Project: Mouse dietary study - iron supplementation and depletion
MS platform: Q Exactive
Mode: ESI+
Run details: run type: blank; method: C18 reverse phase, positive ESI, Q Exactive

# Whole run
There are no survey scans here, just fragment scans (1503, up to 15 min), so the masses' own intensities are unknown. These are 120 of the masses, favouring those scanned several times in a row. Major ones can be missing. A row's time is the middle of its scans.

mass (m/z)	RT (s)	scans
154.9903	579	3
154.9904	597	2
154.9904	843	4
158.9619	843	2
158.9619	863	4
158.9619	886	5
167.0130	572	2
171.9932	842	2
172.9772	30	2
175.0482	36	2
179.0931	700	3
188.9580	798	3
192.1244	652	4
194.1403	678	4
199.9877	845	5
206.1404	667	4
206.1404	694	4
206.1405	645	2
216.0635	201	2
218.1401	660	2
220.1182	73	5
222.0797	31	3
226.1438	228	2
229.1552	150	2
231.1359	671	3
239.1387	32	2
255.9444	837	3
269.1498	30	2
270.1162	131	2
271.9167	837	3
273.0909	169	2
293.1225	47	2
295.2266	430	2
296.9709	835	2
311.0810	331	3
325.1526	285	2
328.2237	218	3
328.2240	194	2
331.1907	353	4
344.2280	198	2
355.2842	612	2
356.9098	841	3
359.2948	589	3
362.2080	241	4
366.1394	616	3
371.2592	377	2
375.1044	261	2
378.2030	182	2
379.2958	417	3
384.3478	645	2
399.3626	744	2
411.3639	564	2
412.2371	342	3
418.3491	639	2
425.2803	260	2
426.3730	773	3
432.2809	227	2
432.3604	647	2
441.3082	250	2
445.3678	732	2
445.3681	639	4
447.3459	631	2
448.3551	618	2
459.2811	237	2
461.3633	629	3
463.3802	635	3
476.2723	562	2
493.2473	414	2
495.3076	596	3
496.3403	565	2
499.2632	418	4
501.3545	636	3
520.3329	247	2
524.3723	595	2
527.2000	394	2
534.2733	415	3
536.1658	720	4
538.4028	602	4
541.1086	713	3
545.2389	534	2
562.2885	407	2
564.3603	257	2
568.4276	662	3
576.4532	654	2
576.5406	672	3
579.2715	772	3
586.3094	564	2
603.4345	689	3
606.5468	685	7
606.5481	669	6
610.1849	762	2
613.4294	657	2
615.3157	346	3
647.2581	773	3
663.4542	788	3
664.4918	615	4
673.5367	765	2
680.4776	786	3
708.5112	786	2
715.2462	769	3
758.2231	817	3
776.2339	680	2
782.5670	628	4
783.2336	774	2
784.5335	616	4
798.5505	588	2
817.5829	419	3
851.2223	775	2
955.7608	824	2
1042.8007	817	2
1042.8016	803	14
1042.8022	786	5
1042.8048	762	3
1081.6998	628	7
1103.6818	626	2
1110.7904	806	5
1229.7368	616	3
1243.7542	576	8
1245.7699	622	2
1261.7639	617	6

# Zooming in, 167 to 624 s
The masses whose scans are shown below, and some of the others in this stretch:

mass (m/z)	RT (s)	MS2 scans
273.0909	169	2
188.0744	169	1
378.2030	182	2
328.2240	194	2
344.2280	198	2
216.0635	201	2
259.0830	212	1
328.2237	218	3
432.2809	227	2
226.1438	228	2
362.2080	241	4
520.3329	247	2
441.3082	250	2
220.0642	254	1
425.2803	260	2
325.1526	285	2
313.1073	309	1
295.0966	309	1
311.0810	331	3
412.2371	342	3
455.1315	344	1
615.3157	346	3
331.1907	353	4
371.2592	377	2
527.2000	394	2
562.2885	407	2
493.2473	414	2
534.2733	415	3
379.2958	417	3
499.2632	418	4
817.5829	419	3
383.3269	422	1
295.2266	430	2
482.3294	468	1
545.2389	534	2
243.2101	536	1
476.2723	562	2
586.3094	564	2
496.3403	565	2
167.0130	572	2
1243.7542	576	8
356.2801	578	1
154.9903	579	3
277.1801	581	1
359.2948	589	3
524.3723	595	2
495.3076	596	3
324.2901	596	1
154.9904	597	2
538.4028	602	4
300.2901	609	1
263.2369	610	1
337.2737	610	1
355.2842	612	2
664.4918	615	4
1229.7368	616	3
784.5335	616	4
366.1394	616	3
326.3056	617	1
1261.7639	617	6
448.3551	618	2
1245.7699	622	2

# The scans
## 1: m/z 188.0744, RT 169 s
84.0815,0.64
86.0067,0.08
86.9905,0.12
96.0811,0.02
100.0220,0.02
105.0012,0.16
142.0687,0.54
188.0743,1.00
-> Ion C8H14NO2S+, likely [M+H]+ of C8H13NO2S; structure open. Class: Carboxylic acids and derivatives.
Annotated peaks: m/z 188.0743 C8H14NO2S+ precursor; m/z 142.0687 C7H12NS+ (CH2O2 lost); m/z 105.0012 C3H5O2S+ (C5H9N lost); m/z 86.9905 C3H3OS+; m/z 86.0067 C3H4NS+; m/z 84.0815 C5H10N+
Possible structures for C8H13NO2S [M+H]+ (probability): 2-butan-2-yl-4,5-dihydro-1,3-thiazole-4-carboxylic acid, CCC(C)C1=NC(C(=O)O)CS1, p=34%; CCCCC1=NC(C(=O)O)CS1 (in silico), p=11%; other, p=55%

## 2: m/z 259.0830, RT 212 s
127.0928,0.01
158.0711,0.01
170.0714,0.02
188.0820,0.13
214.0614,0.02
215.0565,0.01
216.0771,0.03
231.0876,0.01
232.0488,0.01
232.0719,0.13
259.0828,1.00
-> Ion C12H11N4O3+, likely [M+H]+ of C12H10N4O3; structure open.
Annotated peaks: m/z 259.0828 C12H11N4O3+ precursor; m/z 232.0719 C11H10N3O3+ (HCN lost); m/z 231.0876 C11H11N4O2+ (CO lost); m/z 216.0771 C11H10N3O2+ (HNCO lost); m/z 215.0565 C10H7N4O2+ (C2H4O lost); m/z 214.0614 C11H8N3O2+ (CH3NO lost); m/z 188.0820 C10H10N3O+ (C2HNO2 lost); m/z 170.0714 C10H8N3+ (C2H3NO3 lost); m/z 158.0711 C9H8N3+
Possible structures for C12H10N4O3 [M+H]+ (probability): 8-methoxy-7-methyl-1H-benzo[g]pteridine-2,4-dione, COc1cc2nc3[nH]c(=O)[nH]c(=O)c3nc2cc1C, p=10%; 11-hydroxylumichrome, Cc1cc2nc3[nH]c(=O)[nH]c(=O)c3nc2cc1CO, p=7%; other, p=83%

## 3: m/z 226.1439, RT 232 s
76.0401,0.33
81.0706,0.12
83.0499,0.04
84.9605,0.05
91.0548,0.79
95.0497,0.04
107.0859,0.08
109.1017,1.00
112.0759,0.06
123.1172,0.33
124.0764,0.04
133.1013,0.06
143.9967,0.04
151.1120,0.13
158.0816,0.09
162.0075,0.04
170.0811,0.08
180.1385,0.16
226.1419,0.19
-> Ion C12H20NO3+, likely [M+H]+ of C12H19NO3; structure open.
Annotated peaks: m/z 226.1419 C12H20NO3+ precursor; m/z 180.1385 C11H18NO+ (CH2O2 lost); m/z 170.0811 C8H12NO3+ (C4H8 lost); m/z 158.0816 C7H12NO3+ (C5H8 lost); m/z 151.1120 C10H15O+ (C2H5NO2 lost); m/z 133.1013 C10H13+ (C2H7NO3 lost); m/z 123.1172 C9H15+; m/z 112.0759 C6H10NO+; m/z 109.1017 C8H13+; m/z 107.0859 C8H11+; m/z 91.0548 C7H7+; m/z 81.0706 C6H9+; m/z 76.0401 C2H6NO2+

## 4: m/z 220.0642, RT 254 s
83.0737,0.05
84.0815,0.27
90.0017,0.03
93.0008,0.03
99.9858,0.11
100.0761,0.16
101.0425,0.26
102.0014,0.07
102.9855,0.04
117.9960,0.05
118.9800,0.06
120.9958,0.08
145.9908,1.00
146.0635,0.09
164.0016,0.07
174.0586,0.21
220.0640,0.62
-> Ion C8H14NO4S+, likely [M+H]+ of C8H13NO4S; structure open.
Annotated peaks: m/z 220.0640 C8H14NO4S+ precursor; m/z 174.0586 C7H12NO2S+ (CH2O2 lost); m/z 164.0016 C4H6NO4S+ (C4H8 lost); m/z 146.0635 C6H12NOS+ (C2H2O3 lost); m/z 145.9908 C4H4NO3S+ (C4H10O lost); m/z 120.9958 C3H5O3S+ (C5H9NO lost); m/z 118.9800 C3H3O3S+; m/z 117.9960 C3H4NO2S+; m/z 102.0014 C3H4NOS+; m/z 101.0425 C5H9S+; m/z 100.0761 C5H10NO+; m/z 99.9858 C3H2NOS+; m/z 84.0815 C5H10N+

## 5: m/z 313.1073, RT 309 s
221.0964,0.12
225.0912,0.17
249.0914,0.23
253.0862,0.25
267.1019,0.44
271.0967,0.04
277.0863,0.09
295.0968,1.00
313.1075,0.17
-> Composition C18H17O5+; not identified further.
Annotated peaks: m/z 313.1075 C18H17O5+ precursor; m/z 295.0968 C18H15O4+ (H2O lost); m/z 277.0863 C18H13O3+ (2 H2O lost); m/z 267.1019 C17H15O3+ (CH2O2 lost); m/z 253.0862 C16H13O3+ (C2H4O2 lost); m/z 249.0914 C17H13O2+ (CH2O2 + H2O lost); m/z 225.0912 C15H13O2+ (C3H4O3 lost); m/z 221.0964 C16H13O+ (C2H4O4 lost)

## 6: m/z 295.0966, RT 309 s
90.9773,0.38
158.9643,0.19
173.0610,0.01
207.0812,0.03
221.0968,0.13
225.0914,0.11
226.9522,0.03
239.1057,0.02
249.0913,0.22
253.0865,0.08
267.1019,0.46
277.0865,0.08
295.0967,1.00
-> Composition C18H15O4+; not identified further. Another ion of the same compound would help confirm this.
Annotated peaks: m/z 295.0967 C18H15O4+ precursor; m/z 277.0865 C18H13O3+ (H2O lost); m/z 267.1019 C17H15O3+ (CO lost); m/z 253.0865 C16H13O3+ (C2H2O lost); m/z 249.0913 C17H13O2+ (CH2O2 lost); m/z 225.0914 C15H13O2+ (C3H2O2 lost); m/z 221.0968 C16H13O+ (C2H2O3 lost); m/z 207.0812 C15H11O+ (C3H4O3 lost)

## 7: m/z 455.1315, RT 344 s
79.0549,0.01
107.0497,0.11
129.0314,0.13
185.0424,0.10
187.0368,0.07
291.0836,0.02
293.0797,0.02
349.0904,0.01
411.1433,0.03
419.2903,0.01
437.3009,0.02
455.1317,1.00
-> Ion C22H24NaO9+, likely [M+Na]+ of C22H24O9; structure open.
Annotated peaks: m/z 455.1317 C22H24NaO9+ precursor; m/z 411.1433 C21H24NaO7+ (CO2 lost); m/z 349.0904 C15H18NaO8+; m/z 293.0797 C16H14NaO4+; m/z 291.0836 C13H16NaO6+; m/z 187.0368 C9H8NaO3+; m/z 185.0424 C6H10NaO5+; m/z 129.0314 C7H6NaO+; m/z 107.0497 C7H7O+; m/z 79.0549 C6H7+
Possible structures for C22H24O9 [M+Na]+ (probability): Populoside b, O=C(C=Cc1ccc(O)cc1)OCc1ccccc1OC1OC(CO)C(O)C(O)C1O, p=38%; other, p=62%

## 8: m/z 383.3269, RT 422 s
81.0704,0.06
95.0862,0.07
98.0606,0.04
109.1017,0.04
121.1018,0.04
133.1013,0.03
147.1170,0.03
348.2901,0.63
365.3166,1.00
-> Ion C22H43N2O3+, likely [M+H]+ of C22H42N2O3; structure open.
Annotated peaks: m/z 365.3166 C22H41N2O2+ (H2O lost); m/z 348.2901 C22H38NO2+ (H2O + NH3 lost); m/z 95.0862 C7H11+; m/z 81.0704 C6H9+

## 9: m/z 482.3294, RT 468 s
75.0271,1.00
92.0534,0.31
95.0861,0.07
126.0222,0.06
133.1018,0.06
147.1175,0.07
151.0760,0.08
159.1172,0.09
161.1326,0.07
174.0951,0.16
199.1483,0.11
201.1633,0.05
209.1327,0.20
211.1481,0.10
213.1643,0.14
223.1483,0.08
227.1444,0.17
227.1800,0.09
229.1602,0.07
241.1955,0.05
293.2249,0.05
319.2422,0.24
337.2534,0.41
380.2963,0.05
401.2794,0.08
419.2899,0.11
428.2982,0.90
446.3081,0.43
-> Ion C27H48NO4S+, likely [M+H]+ of C27H47NO4S; structure open. Class: Steroids and steroid derivatives.
Annotated peaks: m/z 428.2982 C27H42NOS+ (3 H2O lost); m/z 380.2963 C26H38NO+; m/z 337.2534 C24H33O+; m/z 319.2422 C24H31+; m/z 241.1955 C18H25+; m/z 229.1602 C16H21O+; m/z 227.1800 C17H23+; m/z 227.1444 C16H19O+; m/z 223.1483 C17H19+; m/z 213.1643 C16H21+; m/z 211.1481 C16H19+; m/z 209.1327 C16H17+; m/z 199.1483 C15H19+; m/z 174.0951 C8H16NOS+; m/z 161.1326 C12H17+; m/z 159.1172 C12H15+; m/z 151.0760 C9H11O2+; m/z 147.1175 C11H15+; m/z 133.1018 C10H13+; m/z 126.0222 C2H8NO3S+; m/z 95.0861 C7H11+; m/z 92.0534 C3H10NS+; m/z 75.0271 C3H7S+
Possible structures for C27H47NO4S [M+H]+ (probability): CSCCNC(=O)CCC(C)C1CCC2C3C(O)CC4CC(O)CCC4(C)C3CC(O)C12C, p=45%; CSCCNC(=O)CCC(C)C1CCC2C3C(O)C(O)C4CC(O)CCC4(C)C3CCC12C, p=14%; CSCCNC(=O)CCC(C)C1C(O)CC2C3C(O)CC4CC(O)CCC4(C)C3CCC21C (in silico), p=3%; other, p=38%

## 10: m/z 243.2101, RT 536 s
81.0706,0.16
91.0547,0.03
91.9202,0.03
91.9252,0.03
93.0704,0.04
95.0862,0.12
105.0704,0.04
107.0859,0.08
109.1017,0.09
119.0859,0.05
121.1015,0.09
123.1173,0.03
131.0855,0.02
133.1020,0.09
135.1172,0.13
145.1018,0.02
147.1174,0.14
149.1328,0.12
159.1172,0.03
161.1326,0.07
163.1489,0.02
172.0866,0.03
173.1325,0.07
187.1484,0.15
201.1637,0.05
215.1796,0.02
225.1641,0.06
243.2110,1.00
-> Composition C18H27+; not identified further.
Annotated peaks: m/z 243.2110 C18H27+ precursor; m/z 215.1796 C16H23+ (C2H4 lost); m/z 201.1637 C15H21+ (C3H6 lost); m/z 187.1484 C14H19+ (C4H8 lost); m/z 173.1325 C13H17+ (C5H10 lost); m/z 163.1489 C12H19+ (C6H8 lost); m/z 161.1326 C12H17+ (C6H10 lost); m/z 159.1172 C12H15+ (C6H12 lost); m/z 149.1328 C11H17+ (C7H10 lost); m/z 147.1174 C11H15+ (C7H12 lost); m/z 145.1018 C11H13+ (C7H14 lost); m/z 135.1172 C10H15+; m/z 133.1020 C10H13+; m/z 131.0855 C10H11+; m/z 123.1173 C9H15+; m/z 121.1015 C9H13+; m/z 119.0859 C9H11+; m/z 109.1017 C8H13+; m/z 107.0859 C8H11+; m/z 105.0704 C8H9+; m/z 95.0862 C7H11+; m/z 93.0704 C7H9+; m/z 91.0547 C7H7+; m/z 81.0706 C6H9+

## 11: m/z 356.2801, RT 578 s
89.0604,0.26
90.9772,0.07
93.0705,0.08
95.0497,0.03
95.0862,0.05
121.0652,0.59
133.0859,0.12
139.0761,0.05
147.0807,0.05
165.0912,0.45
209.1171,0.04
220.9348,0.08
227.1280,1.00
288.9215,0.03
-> Composition C20H38NO4+; not identified further.
Annotated peaks: m/z 227.1280 C12H19O4+; m/z 165.0912 C10H13O2+; m/z 147.0807 C10H11O+; m/z 139.0761 C8H11O2+; m/z 121.0652 C8H9O+; m/z 95.0862 C7H11+; m/z 93.0705 C7H9+

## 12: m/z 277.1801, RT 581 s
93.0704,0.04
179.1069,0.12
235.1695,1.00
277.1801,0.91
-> Composition C17H25O3+; not identified further.
Annotated peaks: m/z 277.1801 C17H25O3+ precursor; m/z 235.1695 C15H23O2+ (C2H2O lost); m/z 179.1069 C11H15O2+ (C6H10O lost)

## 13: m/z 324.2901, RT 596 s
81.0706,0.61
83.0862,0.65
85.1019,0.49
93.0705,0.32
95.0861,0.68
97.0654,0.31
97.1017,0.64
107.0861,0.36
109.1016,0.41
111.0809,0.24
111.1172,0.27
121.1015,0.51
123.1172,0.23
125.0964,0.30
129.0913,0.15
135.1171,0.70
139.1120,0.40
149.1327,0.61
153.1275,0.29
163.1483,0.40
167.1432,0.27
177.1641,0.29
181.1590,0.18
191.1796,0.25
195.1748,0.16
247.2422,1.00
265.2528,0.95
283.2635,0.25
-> Composition C20H38NO2+; not identified further.
Annotated peaks: m/z 283.2635 C18H35O2+ (C2H3N lost); m/z 265.2528 C18H33O+ (C2H5NO lost); m/z 247.2422 C18H31+ (C2H7NO2 lost); m/z 195.1748 C13H23O+; m/z 191.1796 C14H23+; m/z 181.1590 C12H21O+; m/z 177.1641 C13H21+; m/z 167.1432 C11H19O+; m/z 163.1483 C12H19+; m/z 153.1275 C10H17O+; m/z 149.1327 C11H17+; m/z 139.1120 C9H15O+; m/z 135.1171 C10H15+; m/z 129.0913 C7H13O2+; m/z 125.0964 C8H13O+; m/z 123.1172 C9H15+; m/z 121.1015 C9H13+; m/z 111.1172 C8H15+; m/z 111.0809 C7H11O+; m/z 109.1016 C8H13+; m/z 107.0861 C8H11+; m/z 97.1017 C7H13+; m/z 97.0654 C6H9O+; m/z 95.0861 C7H11+; m/z 93.0705 C7H9+; m/z 85.1019 C6H13+; m/z 83.0862 C6H11+; m/z 81.0706 C6H9+

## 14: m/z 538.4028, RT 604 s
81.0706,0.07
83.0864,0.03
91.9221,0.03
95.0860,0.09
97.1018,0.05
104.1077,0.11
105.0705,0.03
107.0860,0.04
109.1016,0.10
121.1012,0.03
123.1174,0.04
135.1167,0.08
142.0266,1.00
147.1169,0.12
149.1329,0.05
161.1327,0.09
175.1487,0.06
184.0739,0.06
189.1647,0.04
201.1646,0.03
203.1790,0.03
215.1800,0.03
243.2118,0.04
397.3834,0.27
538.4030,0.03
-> Composition C31H57NO4P+; not identified further.
Annotated peaks: m/z 538.4030 C31H57NO4P+ precursor; m/z 397.3834 C29H49+; m/z 189.1647 C14H21+; m/z 184.0739 C5H15NO4P+; m/z 175.1487 C13H19+; m/z 161.1327 C12H17+; m/z 149.1329 C11H17+; m/z 147.1169 C11H15+; m/z 142.0266 C2H9NO4P+; m/z 135.1167 C10H15+; m/z 109.1016 C8H13+; m/z 104.1077 C5H14NO+; m/z 97.1018 C7H13+; m/z 95.0860 C7H11+; m/z 81.0706 C6H9+

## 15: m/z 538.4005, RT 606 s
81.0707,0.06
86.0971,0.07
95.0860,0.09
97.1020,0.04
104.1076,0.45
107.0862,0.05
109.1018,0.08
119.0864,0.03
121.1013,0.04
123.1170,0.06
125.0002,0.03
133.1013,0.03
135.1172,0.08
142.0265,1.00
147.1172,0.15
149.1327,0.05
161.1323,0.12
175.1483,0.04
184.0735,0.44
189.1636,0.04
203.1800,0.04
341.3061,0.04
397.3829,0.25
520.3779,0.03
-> Composition C31H57NO4P+; not identified further.
Annotated peaks: m/z 397.3829 C29H49+; m/z 184.0735 C5H15NO4P+; m/z 161.1323 C12H17+; m/z 149.1327 C11H17+; m/z 147.1172 C11H15+; m/z 142.0265 C2H9NO4P+; m/z 135.1172 C10H15+; m/z 123.1170 C9H15+; m/z 121.1013 C9H13+; m/z 109.1018 C8H13+; m/z 107.0862 C8H11+; m/z 104.1076 C5H14NO+; m/z 95.0860 C7H11+; m/z 86.0971 C5H12N+; m/z 81.0707 C6H9+

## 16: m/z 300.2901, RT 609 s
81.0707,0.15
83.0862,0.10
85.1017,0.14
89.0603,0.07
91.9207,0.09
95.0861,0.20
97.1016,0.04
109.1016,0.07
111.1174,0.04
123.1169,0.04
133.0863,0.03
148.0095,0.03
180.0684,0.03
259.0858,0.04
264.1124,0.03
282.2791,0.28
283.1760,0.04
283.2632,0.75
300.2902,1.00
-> Composition C18H38NO2+; not identified further. Class: Organonitrogen compounds.
Annotated peaks: m/z 300.2902 C18H38NO2+ precursor; m/z 283.2632 C18H35O2+ (NH3 lost); m/z 282.2791 C18H36NO+ (H2O lost); m/z 123.1169 C9H15+; m/z 111.1174 C8H15+; m/z 109.1016 C8H13+; m/z 97.1016 C7H13+; m/z 95.0861 C7H11+; m/z 85.1017 C6H13+; m/z 83.0862 C6H11+; m/z 81.0707 C6H9+

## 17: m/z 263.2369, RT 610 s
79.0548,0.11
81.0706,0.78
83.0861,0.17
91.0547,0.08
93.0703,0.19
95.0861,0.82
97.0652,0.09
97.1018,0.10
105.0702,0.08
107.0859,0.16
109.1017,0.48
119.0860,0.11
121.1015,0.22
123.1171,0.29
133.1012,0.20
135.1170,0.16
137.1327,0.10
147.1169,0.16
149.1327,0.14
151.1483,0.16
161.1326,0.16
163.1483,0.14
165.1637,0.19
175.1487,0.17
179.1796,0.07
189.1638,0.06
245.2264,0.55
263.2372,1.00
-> Composition C18H31O+; not identified further.
Annotated peaks: m/z 263.2372 C18H31O+ precursor; m/z 245.2264 C18H29+ (H2O lost); m/z 189.1638 C14H21+ (C4H10O lost); m/z 179.1796 C13H23+ (C5H8O lost); m/z 175.1487 C13H19+ (C5H12O lost); m/z 165.1637 C12H21+ (C6H10O lost); m/z 163.1483 C12H19+; m/z 161.1326 C12H17+; m/z 151.1483 C11H19+; m/z 149.1327 C11H17+; m/z 147.1169 C11H15+; m/z 137.1327 C10H17+; m/z 135.1170 C10H15+; m/z 133.1012 C10H13+; m/z 123.1171 C9H15+; m/z 121.1015 C9H13+; m/z 119.0860 C9H11+; m/z 109.1017 C8H13+; m/z 107.0859 C8H11+; m/z 105.0702 C8H9+; m/z 97.1018 C7H13+; m/z 97.0652 C6H9O+; m/z 95.0861 C7H11+; m/z 93.0703 C7H9+; m/z 91.0547 C7H7+; m/z 83.0861 C6H11+; m/z 81.0706 C6H9+; m/z 79.0548 C6H7+

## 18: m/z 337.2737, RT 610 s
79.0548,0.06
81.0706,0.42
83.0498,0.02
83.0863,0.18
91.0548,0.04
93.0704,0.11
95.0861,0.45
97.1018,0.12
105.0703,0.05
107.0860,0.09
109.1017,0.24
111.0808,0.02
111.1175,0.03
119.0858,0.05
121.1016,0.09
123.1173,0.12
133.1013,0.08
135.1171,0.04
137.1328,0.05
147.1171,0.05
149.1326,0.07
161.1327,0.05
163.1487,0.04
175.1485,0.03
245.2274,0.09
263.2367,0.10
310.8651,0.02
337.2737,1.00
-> Composition C21H37O3+; not identified further.
Annotated peaks: m/z 337.2737 C21H37O3+ precursor; m/z 263.2367 C18H31O+ (C3H6O2 lost); m/z 245.2274 C18H29+ (C3H8O3 lost); m/z 175.1485 C13H19+; m/z 163.1487 C12H19+; m/z 161.1327 C12H17+; m/z 149.1326 C11H17+; m/z 147.1171 C11H15+; m/z 137.1328 C10H17+; m/z 135.1171 C10H15+; m/z 133.1013 C10H13+; m/z 123.1173 C9H15+; m/z 121.1016 C9H13+; m/z 119.0858 C9H11+; m/z 111.1175 C8H15+; m/z 111.0808 C7H11O+; m/z 109.1017 C8H13+; m/z 107.0860 C8H11+; m/z 105.0703 C8H9+; m/z 97.1018 C7H13+; m/z 95.0861 C7H11+; m/z 93.0704 C7H9+; m/z 91.0548 C7H7+; m/z 83.0863 C6H11+; m/z 83.0498 C5H7O+; m/z 81.0706 C6H9+; m/z 79.0548 C6H7+

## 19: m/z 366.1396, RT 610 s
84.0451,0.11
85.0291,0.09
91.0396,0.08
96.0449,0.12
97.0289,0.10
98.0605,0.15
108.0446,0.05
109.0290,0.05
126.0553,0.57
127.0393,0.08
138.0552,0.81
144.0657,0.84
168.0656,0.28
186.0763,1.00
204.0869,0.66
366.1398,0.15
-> Composition C14H24NO10+; not identified further.
Annotated peaks: m/z 366.1398 C14H24NO10+ precursor; m/z 204.0869 C8H14NO5+; m/z 186.0763 C8H12NO4+; m/z 168.0656 C8H10NO3+; m/z 144.0657 C6H10NO3+; m/z 138.0552 C7H8NO2+; m/z 127.0393 C6H7O3+; m/z 126.0553 C6H8NO2+; m/z 109.0290 C6H5O2+; m/z 108.0446 C6H6NO+; m/z 98.0605 C5H8NO+; m/z 97.0289 C5H5O2+; m/z 96.0449 C5H6NO+; m/z 91.0396 C3H7O3+; m/z 85.0291 C4H5O2+; m/z 84.0451 C4H6NO+

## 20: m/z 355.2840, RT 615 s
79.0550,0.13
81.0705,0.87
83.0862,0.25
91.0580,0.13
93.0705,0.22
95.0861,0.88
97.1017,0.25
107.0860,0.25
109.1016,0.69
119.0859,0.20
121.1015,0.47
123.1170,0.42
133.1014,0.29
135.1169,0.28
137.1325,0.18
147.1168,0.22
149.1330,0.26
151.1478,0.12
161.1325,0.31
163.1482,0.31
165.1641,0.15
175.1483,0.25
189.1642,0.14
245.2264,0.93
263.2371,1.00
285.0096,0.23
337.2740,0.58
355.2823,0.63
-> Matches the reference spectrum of MG 18:2: C21H38O4, ion [M+H]+.
Annotated peaks: m/z 355.2823 C21H39O4+ precursor; m/z 337.2740 C21H37O3+ (H2O lost); m/z 263.2371 C18H31O+ (C3H8O3 lost); m/z 245.2264 C18H29+; m/z 189.1642 C14H21+; m/z 175.1483 C13H19+; m/z 165.1641 C12H21+; m/z 163.1482 C12H19+; m/z 161.1325 C12H17+; m/z 151.1478 C11H19+; m/z 149.1330 C11H17+; m/z 147.1168 C11H15+; m/z 137.1325 C10H17+; m/z 135.1169 C10H15+; m/z 133.1014 C10H13+; m/z 123.1170 C9H15+; m/z 121.1015 C9H13+; m/z 119.0859 C9H11+; m/z 109.1016 C8H13+; m/z 107.0860 C8H11+; m/z 97.1017 C7H13+; m/z 95.0861 C7H11+; m/z 93.0705 C7H9+; m/z 83.0862 C6H11+; m/z 81.0705 C6H9+; m/z 79.0550 C6H7+

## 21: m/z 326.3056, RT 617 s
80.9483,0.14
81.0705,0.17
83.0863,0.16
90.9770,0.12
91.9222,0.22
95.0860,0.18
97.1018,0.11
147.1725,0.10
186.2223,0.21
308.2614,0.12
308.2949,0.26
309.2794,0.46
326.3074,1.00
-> Composition C20H40NO2+; not identified further.
Annotated peaks: m/z 326.3074 C20H40NO2+ precursor; m/z 309.2794 C20H37O2+ (NH3 lost); m/z 308.2949 C20H38NO+ (H2O lost); m/z 186.2223 C12H28N+; m/z 97.1018 C7H13+; m/z 95.0860 C7H11+; m/z 83.0863 C6H11+; m/z 81.0705 C6H9+

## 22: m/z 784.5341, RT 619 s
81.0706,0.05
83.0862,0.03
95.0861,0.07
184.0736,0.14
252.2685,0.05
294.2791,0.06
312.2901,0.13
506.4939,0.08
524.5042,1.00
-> Ion C39H79NO12P+, likely [M+H]+ of C39H78NO12P; structure open.
Annotated peaks: m/z 524.5042 C33H66NO3+; m/z 506.4939 C33H64NO2+; m/z 312.2901 C19H38NO2+; m/z 294.2791 C19H36NO+; m/z 252.2685 C17H34N+; m/z 184.0736 C5H15NO4P+; m/z 95.0861 C7H11+; m/z 81.0706 C6H9+

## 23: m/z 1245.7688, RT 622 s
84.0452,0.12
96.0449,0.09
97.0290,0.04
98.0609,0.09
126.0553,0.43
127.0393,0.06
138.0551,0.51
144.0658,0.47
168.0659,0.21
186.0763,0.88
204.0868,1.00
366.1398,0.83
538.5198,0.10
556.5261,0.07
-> Composition C60H113N2O24+; not identified further. Class: Sphingolipids.
Annotated peaks: m/z 366.1398 C14H24NO10+; m/z 204.0868 C8H14NO5+; m/z 186.0763 C8H12NO4+; m/z 168.0659 C8H10NO3+; m/z 144.0658 C6H10NO3+; m/z 138.0551 C7H8NO2+; m/z 127.0393 C6H7O3+; m/z 126.0553 C6H8NO2+; m/z 98.0609 C5H8NO+; m/z 96.0449 C5H6NO+; m/z 84.0452 C4H6NO+

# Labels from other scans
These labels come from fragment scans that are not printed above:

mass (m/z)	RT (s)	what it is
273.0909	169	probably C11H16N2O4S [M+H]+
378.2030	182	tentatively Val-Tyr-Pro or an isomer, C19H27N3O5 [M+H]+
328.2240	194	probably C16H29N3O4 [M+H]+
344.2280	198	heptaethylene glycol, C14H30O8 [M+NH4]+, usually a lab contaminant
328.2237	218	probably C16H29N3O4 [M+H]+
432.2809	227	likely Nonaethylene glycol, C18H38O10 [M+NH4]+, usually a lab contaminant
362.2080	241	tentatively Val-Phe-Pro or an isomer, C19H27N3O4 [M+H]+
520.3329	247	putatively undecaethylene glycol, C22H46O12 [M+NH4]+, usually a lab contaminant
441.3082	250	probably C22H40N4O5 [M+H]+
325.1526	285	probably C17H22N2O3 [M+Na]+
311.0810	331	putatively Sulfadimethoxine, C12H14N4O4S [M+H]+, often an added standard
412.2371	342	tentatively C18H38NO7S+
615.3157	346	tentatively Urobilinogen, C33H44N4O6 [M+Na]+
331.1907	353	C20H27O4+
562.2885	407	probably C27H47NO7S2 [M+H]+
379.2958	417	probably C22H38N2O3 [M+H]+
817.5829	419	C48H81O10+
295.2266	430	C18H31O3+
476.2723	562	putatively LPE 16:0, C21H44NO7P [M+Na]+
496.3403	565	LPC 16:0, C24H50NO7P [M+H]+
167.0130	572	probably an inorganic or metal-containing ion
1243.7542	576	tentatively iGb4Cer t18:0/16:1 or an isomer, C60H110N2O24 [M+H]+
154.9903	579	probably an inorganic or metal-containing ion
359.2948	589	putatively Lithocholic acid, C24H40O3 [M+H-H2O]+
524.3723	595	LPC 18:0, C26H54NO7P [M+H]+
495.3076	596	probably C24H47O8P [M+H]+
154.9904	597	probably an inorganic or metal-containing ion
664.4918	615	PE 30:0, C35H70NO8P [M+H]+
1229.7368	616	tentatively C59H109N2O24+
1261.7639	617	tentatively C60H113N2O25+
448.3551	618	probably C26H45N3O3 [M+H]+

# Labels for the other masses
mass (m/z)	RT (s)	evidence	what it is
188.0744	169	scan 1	probably C8H13NO2S [M+H]+
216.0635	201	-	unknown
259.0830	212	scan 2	probably C12H10N4O3 [M+H]+
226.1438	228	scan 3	probably C12H19NO3 [M+H]+
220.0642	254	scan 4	probably C8H13NO4S [M+H]+
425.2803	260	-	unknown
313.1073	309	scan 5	C18H17O5+
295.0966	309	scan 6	probably C18H15O4+
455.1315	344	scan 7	probably C22H24O9 [M+Na]+
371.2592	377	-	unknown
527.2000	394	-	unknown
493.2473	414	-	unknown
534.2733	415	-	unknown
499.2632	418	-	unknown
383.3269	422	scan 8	probably C22H42N2O3 [M+H]+
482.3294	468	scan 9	probably C27H47NO4S [M+H]+
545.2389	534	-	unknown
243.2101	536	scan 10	C18H27+
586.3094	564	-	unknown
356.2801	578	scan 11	C20H38NO4+
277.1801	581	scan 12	C17H25O3+
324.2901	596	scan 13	C20H38NO2+
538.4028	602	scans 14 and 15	C31H57NO4P+
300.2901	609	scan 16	C18H38NO2+
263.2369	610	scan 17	C18H31O+
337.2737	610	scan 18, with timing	probably [M+H-H2O]+ of the molecule that gives 355.2842 (putatively MG 18:2)
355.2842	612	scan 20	putatively MG 18:2, C21H38O4 [M+H]+
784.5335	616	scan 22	probably C39H78NO12P [M+H]+
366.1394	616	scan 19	C14H24NO10+
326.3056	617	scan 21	C20H40NO2+
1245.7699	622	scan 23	C60H113N2O24+

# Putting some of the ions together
- At 612 s, 2 masses probably come from one molecule, putatively MG 18:2 (C21H38O4): 355.2842 [M+H]+ and 337.2737 [M+H-H2O]+.